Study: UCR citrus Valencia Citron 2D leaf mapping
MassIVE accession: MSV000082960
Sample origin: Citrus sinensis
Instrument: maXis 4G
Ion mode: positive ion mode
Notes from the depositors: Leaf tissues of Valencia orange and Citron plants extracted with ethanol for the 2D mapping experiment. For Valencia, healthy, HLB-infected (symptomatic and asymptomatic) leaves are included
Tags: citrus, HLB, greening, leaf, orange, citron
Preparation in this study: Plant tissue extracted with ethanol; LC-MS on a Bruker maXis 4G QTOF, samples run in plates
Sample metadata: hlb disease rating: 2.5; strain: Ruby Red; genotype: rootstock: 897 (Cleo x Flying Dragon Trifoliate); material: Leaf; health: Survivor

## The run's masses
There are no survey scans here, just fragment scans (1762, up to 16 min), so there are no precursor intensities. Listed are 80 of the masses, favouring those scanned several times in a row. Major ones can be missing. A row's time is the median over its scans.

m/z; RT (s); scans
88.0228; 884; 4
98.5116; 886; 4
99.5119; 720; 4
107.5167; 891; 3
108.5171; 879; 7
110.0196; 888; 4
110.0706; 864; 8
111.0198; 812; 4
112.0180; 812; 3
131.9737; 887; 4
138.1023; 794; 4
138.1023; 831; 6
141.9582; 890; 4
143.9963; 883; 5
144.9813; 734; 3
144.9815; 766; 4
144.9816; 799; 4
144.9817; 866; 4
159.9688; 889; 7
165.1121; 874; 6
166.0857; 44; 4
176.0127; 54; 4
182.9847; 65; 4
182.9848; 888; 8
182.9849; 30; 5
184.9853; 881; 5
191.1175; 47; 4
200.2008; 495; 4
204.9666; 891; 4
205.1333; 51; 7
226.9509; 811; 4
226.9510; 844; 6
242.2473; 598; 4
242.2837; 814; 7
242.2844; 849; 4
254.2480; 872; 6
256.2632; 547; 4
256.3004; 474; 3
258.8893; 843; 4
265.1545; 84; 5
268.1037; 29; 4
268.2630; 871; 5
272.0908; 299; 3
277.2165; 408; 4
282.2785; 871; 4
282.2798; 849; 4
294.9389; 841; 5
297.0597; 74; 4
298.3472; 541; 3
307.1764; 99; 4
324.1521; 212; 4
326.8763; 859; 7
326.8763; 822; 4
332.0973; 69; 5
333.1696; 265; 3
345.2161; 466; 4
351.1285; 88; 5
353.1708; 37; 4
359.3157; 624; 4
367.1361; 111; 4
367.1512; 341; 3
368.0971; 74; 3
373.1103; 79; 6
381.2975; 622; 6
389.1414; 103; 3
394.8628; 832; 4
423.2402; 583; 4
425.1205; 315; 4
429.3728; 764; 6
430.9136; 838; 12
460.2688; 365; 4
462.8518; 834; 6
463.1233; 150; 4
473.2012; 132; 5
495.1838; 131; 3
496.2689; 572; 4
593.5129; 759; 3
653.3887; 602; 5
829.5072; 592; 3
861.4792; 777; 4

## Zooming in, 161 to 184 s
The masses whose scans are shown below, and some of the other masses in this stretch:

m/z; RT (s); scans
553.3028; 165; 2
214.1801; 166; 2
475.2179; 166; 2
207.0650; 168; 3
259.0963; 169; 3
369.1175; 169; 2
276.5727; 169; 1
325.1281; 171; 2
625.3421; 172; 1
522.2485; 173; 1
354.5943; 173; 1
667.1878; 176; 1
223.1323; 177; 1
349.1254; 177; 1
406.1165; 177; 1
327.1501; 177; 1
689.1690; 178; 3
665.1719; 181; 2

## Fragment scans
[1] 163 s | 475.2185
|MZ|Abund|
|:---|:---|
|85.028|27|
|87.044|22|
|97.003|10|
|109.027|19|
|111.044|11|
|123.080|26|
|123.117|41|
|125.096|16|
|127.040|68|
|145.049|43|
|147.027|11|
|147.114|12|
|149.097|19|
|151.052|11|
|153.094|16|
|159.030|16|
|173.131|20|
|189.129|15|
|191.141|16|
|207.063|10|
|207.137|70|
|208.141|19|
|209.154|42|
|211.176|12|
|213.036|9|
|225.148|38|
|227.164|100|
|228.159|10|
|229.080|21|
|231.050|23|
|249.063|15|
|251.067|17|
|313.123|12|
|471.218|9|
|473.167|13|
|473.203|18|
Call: C22H35O11+; most likely C22H34O11 as [M+H]+. No structure assigned. (p = 0.80).
Annotated peaks: 85.028 C4H5O2+; 87.044 C4H7O2+; 109.027 C6H5O2+; 111.044 C6H7O2+; 123.080 C8H11O+; 123.117 C9H15+; 125.096 C8H13O+; 127.040 C6H7O3+; 145.049 C6H9O4+; 149.097 C10H13O+; 173.131 C13H17+; 191.141 C13H19O+; 207.137 C13H19O2+; 209.154 C13H21O2+; 225.148 C13H21O3+; 227.164 C13H23O3+; 231.050 C9H11O7+; 249.063 C9H13O8+

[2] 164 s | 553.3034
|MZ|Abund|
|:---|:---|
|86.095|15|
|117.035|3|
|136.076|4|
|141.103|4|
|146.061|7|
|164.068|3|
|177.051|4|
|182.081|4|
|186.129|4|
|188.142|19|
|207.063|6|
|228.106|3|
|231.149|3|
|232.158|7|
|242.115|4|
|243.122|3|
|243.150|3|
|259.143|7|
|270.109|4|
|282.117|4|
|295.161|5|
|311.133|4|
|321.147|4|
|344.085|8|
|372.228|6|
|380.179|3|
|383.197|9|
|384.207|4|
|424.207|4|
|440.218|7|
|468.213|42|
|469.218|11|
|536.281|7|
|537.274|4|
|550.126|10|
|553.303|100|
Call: C30H41N4O6+; most likely C30H40N4O6 as [M+H]+. No structure assigned. (p = 0.88).
Annotated peaks: 86.095 C5H12N+; 136.076 C8H10NO+; 141.103 C7H13N2O+; 146.061 C9H8NO+; 177.051 C5H9N2O5+; 182.081 C9H12NO3+; 186.129 C13H16N+; 188.142 C13H18N+; 231.149 C14H19N2O+; 243.150 C15H19N2O+; 259.143 C15H19N2O2+; 270.109 C11H16N3O5+; 295.161 C10H23N4O6+; 311.133 C13H19N4O5+; 344.085 C16H14N3O6+; 380.179 C18H26N3O6+; 468.213 C25H30N3O6+; 537.274 C29H37N4O6+; 553.303 C30H41N4O6+ precursor

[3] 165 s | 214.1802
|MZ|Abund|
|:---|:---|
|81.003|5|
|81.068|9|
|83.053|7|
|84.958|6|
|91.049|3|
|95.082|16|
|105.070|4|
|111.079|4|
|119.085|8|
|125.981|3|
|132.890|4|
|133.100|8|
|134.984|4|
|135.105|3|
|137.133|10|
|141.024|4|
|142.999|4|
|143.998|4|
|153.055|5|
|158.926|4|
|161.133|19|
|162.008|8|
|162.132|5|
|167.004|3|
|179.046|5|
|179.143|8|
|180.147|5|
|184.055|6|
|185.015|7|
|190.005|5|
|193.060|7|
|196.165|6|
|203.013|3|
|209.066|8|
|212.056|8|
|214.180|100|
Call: The ion is C12H24NO2+.

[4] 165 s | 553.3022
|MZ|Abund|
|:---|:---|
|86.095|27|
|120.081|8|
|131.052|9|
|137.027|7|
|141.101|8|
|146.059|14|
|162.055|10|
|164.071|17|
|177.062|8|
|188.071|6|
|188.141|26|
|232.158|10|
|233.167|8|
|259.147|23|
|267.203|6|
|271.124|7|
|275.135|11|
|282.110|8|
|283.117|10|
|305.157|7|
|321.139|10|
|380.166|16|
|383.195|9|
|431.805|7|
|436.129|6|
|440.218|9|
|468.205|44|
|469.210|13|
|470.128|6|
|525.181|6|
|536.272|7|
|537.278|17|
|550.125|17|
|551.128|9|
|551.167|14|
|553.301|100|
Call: The ion is C30H41N4O6+. This scan alone may not settle the call. (p = 0.91).
Annotated peaks: 86.095 C5H12N+; 120.081 C8H10N+; 141.101 C7H13N2O+; 146.059 C9H8NO+; 162.055 C9H8NO2+; 164.071 C9H10NO2+; 177.062 C4H9N4O4+; 188.071 C11H10NO2+; 259.147 C20H19+; 267.203 C10H27N4O4+; 271.124 C19H15N2+; 275.135 C10H19N4O5+; 536.272 C30H38N3O6+; 553.301 C30H41N4O6+ precursor

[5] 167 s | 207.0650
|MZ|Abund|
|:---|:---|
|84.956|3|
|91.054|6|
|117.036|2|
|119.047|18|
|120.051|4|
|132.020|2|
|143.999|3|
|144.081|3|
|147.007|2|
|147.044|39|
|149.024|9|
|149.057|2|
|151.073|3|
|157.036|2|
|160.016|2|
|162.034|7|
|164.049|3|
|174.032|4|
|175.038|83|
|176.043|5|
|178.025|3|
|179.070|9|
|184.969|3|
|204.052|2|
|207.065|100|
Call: The ion is C11H11O4+. (p = 1.00). Likely class: Cinnamic acids and derivatives.
Annotated peaks: 91.054 C7H7+; 147.044 C9H7O2+; 149.024 C8H5O3+; 175.038 C10H7O3+; 179.070 C10H11O3+; 207.065 C11H11O4+ precursor

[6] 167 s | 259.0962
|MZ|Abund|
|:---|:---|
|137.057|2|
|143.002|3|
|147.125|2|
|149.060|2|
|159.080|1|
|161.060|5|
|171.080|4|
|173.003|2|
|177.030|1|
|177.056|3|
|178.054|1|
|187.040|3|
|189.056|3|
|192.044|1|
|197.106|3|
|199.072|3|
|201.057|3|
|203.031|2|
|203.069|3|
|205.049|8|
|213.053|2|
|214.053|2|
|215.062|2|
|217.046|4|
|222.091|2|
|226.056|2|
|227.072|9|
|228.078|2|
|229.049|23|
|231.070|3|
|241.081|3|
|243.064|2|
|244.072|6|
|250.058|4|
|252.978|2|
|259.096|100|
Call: C15H15O4+; most likely C15H14O4 as [M+H]+. No structure assigned. (p = 0.85).
Ranked candidates for C15H14O4 [M+H]+: Xanthoxyletin, COc1c2c(cc3oc(=O)ccc13)OC(C)(C)C=C2: 0.24; 5-Methoxyseselin, COc1cc2c(c3oc(=O)ccc13)C=CC(C)(C)O2: 0.07; something else: 0.69
Annotated peaks: 149.060 C9H9O2+; 159.080 C11H11O+; 161.060 C10H9O2+; 171.080 C12H11O+; 177.056 C10H9O3+; 187.040 C11H7O3+; 189.056 C11H9O3+; 203.069 C12H11O3+; 205.049 C11H9O4+; 213.053 C13H9O3+; 227.072 C14H11O3+; 229.049 C13H9O4+; 243.064 C14H11O4+; 259.096 C15H15O4+ precursor

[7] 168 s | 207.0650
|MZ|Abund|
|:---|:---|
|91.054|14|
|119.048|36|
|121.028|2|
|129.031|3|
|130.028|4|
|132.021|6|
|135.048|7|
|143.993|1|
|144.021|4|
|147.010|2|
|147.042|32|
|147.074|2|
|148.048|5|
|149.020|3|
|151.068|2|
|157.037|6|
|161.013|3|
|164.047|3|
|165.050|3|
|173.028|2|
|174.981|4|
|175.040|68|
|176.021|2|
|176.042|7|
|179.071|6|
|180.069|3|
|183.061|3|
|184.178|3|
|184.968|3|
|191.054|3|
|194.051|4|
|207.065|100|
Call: Tentatively Sinapic acid, COc1cc(C=CC(=O)O)cc(OC)c1O (C11H12O5, [M+H-H2O]+). This scan alone may not settle the call. (p = 0.61).
Ranked candidates for C11H12O5 [M+H-H2O]+: Sinapic acid, COc1cc(C=CC(=O)O)cc(OC)c1O: 0.61; something else: 0.39
Annotated peaks: 91.054 C7H7+; 119.048 C8H7O+; 175.040 C10H7O3+; 179.071 C10H11O3+; 207.065 C11H11O4+ precursor

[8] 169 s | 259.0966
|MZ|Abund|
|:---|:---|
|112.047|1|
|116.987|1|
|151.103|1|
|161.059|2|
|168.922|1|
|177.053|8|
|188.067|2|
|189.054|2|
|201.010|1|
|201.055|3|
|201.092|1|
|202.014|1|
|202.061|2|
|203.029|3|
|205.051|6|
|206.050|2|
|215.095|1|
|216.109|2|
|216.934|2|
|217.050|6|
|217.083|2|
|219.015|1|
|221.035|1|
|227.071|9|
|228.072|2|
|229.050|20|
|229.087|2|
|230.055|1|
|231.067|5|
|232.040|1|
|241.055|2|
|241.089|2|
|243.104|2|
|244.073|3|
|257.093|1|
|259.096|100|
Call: C15H15O4+; most likely C15H14O4 as [M+H]+. No structure assigned. (p = 0.85).
Ranked candidates for C15H14O4 [M+H]+: Xanthoxyletin, COc1c2c(cc3oc(=O)ccc13)OC(C)(C)C=C2: 0.24; 5-Methoxyseselin, COc1cc2c(c3oc(=O)ccc13)C=CC(C)(C)O2: 0.07; something else: 0.69
Annotated peaks: 161.059 C10H9O2+; 177.053 C10H9O3+; 189.054 C11H9O3+; 201.055 C12H9O3+; 201.092 C13H13O2+; 205.051 C11H9O4+; 217.050 C12H9O4+; 227.071 C14H11O3+; 229.050 C13H9O4+; 229.087 C14H13O3+

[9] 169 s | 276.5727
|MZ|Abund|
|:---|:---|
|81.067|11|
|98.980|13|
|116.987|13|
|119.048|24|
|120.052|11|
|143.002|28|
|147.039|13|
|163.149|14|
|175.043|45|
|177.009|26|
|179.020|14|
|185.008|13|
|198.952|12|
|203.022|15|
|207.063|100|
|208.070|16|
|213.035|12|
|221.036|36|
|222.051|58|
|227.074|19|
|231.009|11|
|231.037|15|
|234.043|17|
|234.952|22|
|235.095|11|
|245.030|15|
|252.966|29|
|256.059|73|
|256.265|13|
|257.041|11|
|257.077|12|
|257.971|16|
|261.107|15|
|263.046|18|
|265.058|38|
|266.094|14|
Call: No confident formula. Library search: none.

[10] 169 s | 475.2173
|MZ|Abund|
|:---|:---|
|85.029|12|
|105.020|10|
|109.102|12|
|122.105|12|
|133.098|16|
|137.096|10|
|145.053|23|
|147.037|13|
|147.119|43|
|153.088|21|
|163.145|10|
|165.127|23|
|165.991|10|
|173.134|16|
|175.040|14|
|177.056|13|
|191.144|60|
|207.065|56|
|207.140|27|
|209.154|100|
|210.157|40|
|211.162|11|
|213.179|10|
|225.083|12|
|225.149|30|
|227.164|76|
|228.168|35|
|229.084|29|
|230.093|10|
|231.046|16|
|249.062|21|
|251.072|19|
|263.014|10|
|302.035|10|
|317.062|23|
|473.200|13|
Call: Tentative composition C22H35O11+. (p = 0.81).
Annotated peaks: 85.029 C4H5O2+; 109.102 C8H13+; 137.096 C9H13O+; 165.127 C11H17O+; 175.040 C10H7O3+; 191.144 C13H19O+; 207.065 C11H11O4+; 209.154 C13H21O2+; 225.149 C13H21O3+; 227.164 C13H23O3+; 229.084 C14H13O3+; 249.062 C9H13O8+; 251.072 C16H11O3+

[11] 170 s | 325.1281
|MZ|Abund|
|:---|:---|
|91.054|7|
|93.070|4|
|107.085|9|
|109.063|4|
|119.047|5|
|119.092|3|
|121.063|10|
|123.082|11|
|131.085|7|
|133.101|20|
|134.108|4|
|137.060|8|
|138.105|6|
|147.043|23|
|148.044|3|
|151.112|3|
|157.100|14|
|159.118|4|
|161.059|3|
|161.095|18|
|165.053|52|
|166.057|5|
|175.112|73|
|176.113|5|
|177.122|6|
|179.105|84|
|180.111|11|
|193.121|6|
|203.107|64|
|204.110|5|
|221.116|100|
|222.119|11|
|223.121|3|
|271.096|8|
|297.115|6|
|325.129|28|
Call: C16H21O7+; most likely C16H20O7 as [M+H]+. No structure assigned. (p = 0.83).
Annotated peaks: 91.054 C7H7+; 93.070 C7H9+; 107.085 C8H11+; 131.085 C10H11+; 133.101 C10H13+; 137.060 C8H9O2+; 147.043 C9H7O2+; 157.100 C12H13+; 161.095 C11H13O+; 175.112 C12H15O+; 179.105 C11H15O2+; 193.121 C12H17O2+; 203.107 C13H15O2+; 221.116 C13H17O3+; 271.096 C16H15O4+; 325.129 C16H21O7+ precursor

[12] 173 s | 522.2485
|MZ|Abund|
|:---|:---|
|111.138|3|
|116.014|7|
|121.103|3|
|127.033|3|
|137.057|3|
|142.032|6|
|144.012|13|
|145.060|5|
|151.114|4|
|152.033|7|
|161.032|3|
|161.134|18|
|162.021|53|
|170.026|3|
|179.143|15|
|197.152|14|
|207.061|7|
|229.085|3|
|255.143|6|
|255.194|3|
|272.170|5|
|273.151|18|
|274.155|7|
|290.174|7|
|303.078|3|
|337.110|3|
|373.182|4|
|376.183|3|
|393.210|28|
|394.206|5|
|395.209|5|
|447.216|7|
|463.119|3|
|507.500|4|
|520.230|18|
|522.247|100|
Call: Losses from the precursor: C2H5NO2 to 447.216. Tentative formulas, best first: C25H41NNaO7S+, score 0.12. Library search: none.

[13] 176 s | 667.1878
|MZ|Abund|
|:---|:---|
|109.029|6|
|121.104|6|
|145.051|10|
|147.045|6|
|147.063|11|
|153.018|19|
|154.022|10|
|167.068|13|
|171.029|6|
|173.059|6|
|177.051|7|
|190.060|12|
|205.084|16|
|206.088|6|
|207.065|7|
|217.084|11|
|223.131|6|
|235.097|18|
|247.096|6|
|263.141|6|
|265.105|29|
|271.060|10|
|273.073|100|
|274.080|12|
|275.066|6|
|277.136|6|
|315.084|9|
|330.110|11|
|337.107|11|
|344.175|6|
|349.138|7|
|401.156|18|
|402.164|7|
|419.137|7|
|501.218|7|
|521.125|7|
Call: Tentatively 6''-O-Malonylnaringin, CC1OC(OC2C(Oc3cc(O)c4c(c3)OC(c3ccc(O)cc3)CC4=O)OC(COC(=O)CC(=O)O)C(O)C2O)C(O)C(O)C1O or a related isomer (C30H34O17, [M+H]+). (p = 0.51).
Ranked candidates for C30H34O17 [M+H]+: 6''-O-Malonylnaringin, CC1OC(OC2C(Oc3cc(O)c4c(c3)OC(c3ccc(O)cc3)CC4=O)OC(COC(=O)CC(=O)O)C(O)C2O)C(O)C(O)C1O: 0.17; CC1OC(Oc2ccc(C3CC(=O)c4c(O)cc(OC5OC(COC(=O)CC(=O)O)C(O)C(O)C5O)cc4O3)cc2)C(O)C(O)C1O (in silico): 0.03; something else: 0.80
Annotated peaks: 109.029 C6H5O2+; 147.045 C9H7O2+; 153.018 C7H5O4+; 171.029 C7H7O5+; 173.059 C11H9O2+; 205.084 C12H13O3+; 207.065 C11H11O4+; 217.084 C13H13O3+; 235.097 C13H15O4+; 247.096 C14H15O4+; 263.141 C19H19O+; 265.105 C14H17O5+; 271.060 C15H11O5+; 273.073 C15H13O5+; 315.084 C17H15O6+; 337.107 C20H17O5+; 401.156 C22H25O7+; 419.137 C14H27O14+; 521.125 C24H25O13+

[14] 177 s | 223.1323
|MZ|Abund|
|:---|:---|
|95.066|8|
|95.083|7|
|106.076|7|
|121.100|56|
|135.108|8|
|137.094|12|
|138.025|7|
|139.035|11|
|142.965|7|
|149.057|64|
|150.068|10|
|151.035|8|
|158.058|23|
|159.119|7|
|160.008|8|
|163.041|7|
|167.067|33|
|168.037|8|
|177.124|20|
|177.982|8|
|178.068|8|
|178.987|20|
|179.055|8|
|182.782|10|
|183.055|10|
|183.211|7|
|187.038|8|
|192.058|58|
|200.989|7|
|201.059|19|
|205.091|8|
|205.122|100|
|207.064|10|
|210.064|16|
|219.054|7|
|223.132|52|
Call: Tentative composition C13H19O3+. Much of the strong signal is not assigned to this ion.

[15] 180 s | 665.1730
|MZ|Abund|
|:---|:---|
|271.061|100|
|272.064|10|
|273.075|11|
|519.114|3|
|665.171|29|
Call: The ion is C30H33O17+. (p = 0.99). Likely class: Flavonoids.
Annotated peaks: 271.061 C15H11O5+; 273.075 C15H13O5+; 665.171 C30H33O17+ precursor

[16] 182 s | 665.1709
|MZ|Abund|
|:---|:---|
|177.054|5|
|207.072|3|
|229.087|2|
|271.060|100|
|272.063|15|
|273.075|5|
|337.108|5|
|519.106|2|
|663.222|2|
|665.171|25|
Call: Tentative composition C30H33O17+. (p = 0.57).
Ranked candidates: COC(=O)CC(=O)OCC1OC(Oc2cc3c(O)cc(O)cc3[o+]c2-c2ccc(O)cc2)C(OC2OCC(O)C(O)C2O)C(O)C1O as [M]+: 0.08; Apigenin 7-(6''-malonylneohesperidoside), CC1OC(OC2C(Oc3cc(O)c4c(=O)cc(-c5ccc(O)cc5)oc4c3)OC(COC(=O)CC(=O)O)C(O)C2O)C(O)C(O)C1O as [M+H]+: 0.06; something else: 0.86
Annotated peaks: 177.054 C10H9O3+; 271.060 C15H11O5+; 273.075 C15H13O5+; 337.108 C20H17O5+; 665.171 C30H33O17+ precursor

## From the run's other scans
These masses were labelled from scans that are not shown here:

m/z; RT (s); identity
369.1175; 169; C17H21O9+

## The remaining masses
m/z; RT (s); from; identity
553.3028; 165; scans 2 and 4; probably C30H40N4O6 [M+H]+
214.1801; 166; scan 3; probably C12H24NO2+
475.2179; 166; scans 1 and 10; probably C22H34O11 [M+H]+
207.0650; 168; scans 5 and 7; tentatively Sinapic acid, C11H12O5 [M+H-H2O]+
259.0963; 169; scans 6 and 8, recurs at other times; probably C15H14O4 [M+H]+ (perhaps background, or a peak's tail)
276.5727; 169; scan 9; not assigned
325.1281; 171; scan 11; probably C16H20O7 [M+H]+
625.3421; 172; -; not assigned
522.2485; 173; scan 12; not assigned
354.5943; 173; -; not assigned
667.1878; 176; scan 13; tentatively 6''-O-Malonylnaringin or an isomer, C30H34O17 [M+H]+
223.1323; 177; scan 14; tentatively C13H19O3+ (the spectrum may be mixed)
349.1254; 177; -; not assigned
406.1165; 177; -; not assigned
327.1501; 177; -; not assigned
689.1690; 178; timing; probably [M+Na]+ of the molecule that gives 667.1878 (tentatively 6''-O-Malonylnaringin or an isomer)
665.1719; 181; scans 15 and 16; C30H33O17+

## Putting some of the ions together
- At 176 s, 2 masses probably come from one molecule, tentatively 6''-O-Malonylnaringin or an isomer (C30H34O17): 667.1878 [M+H]+ and 689.1690 [M+Na]+.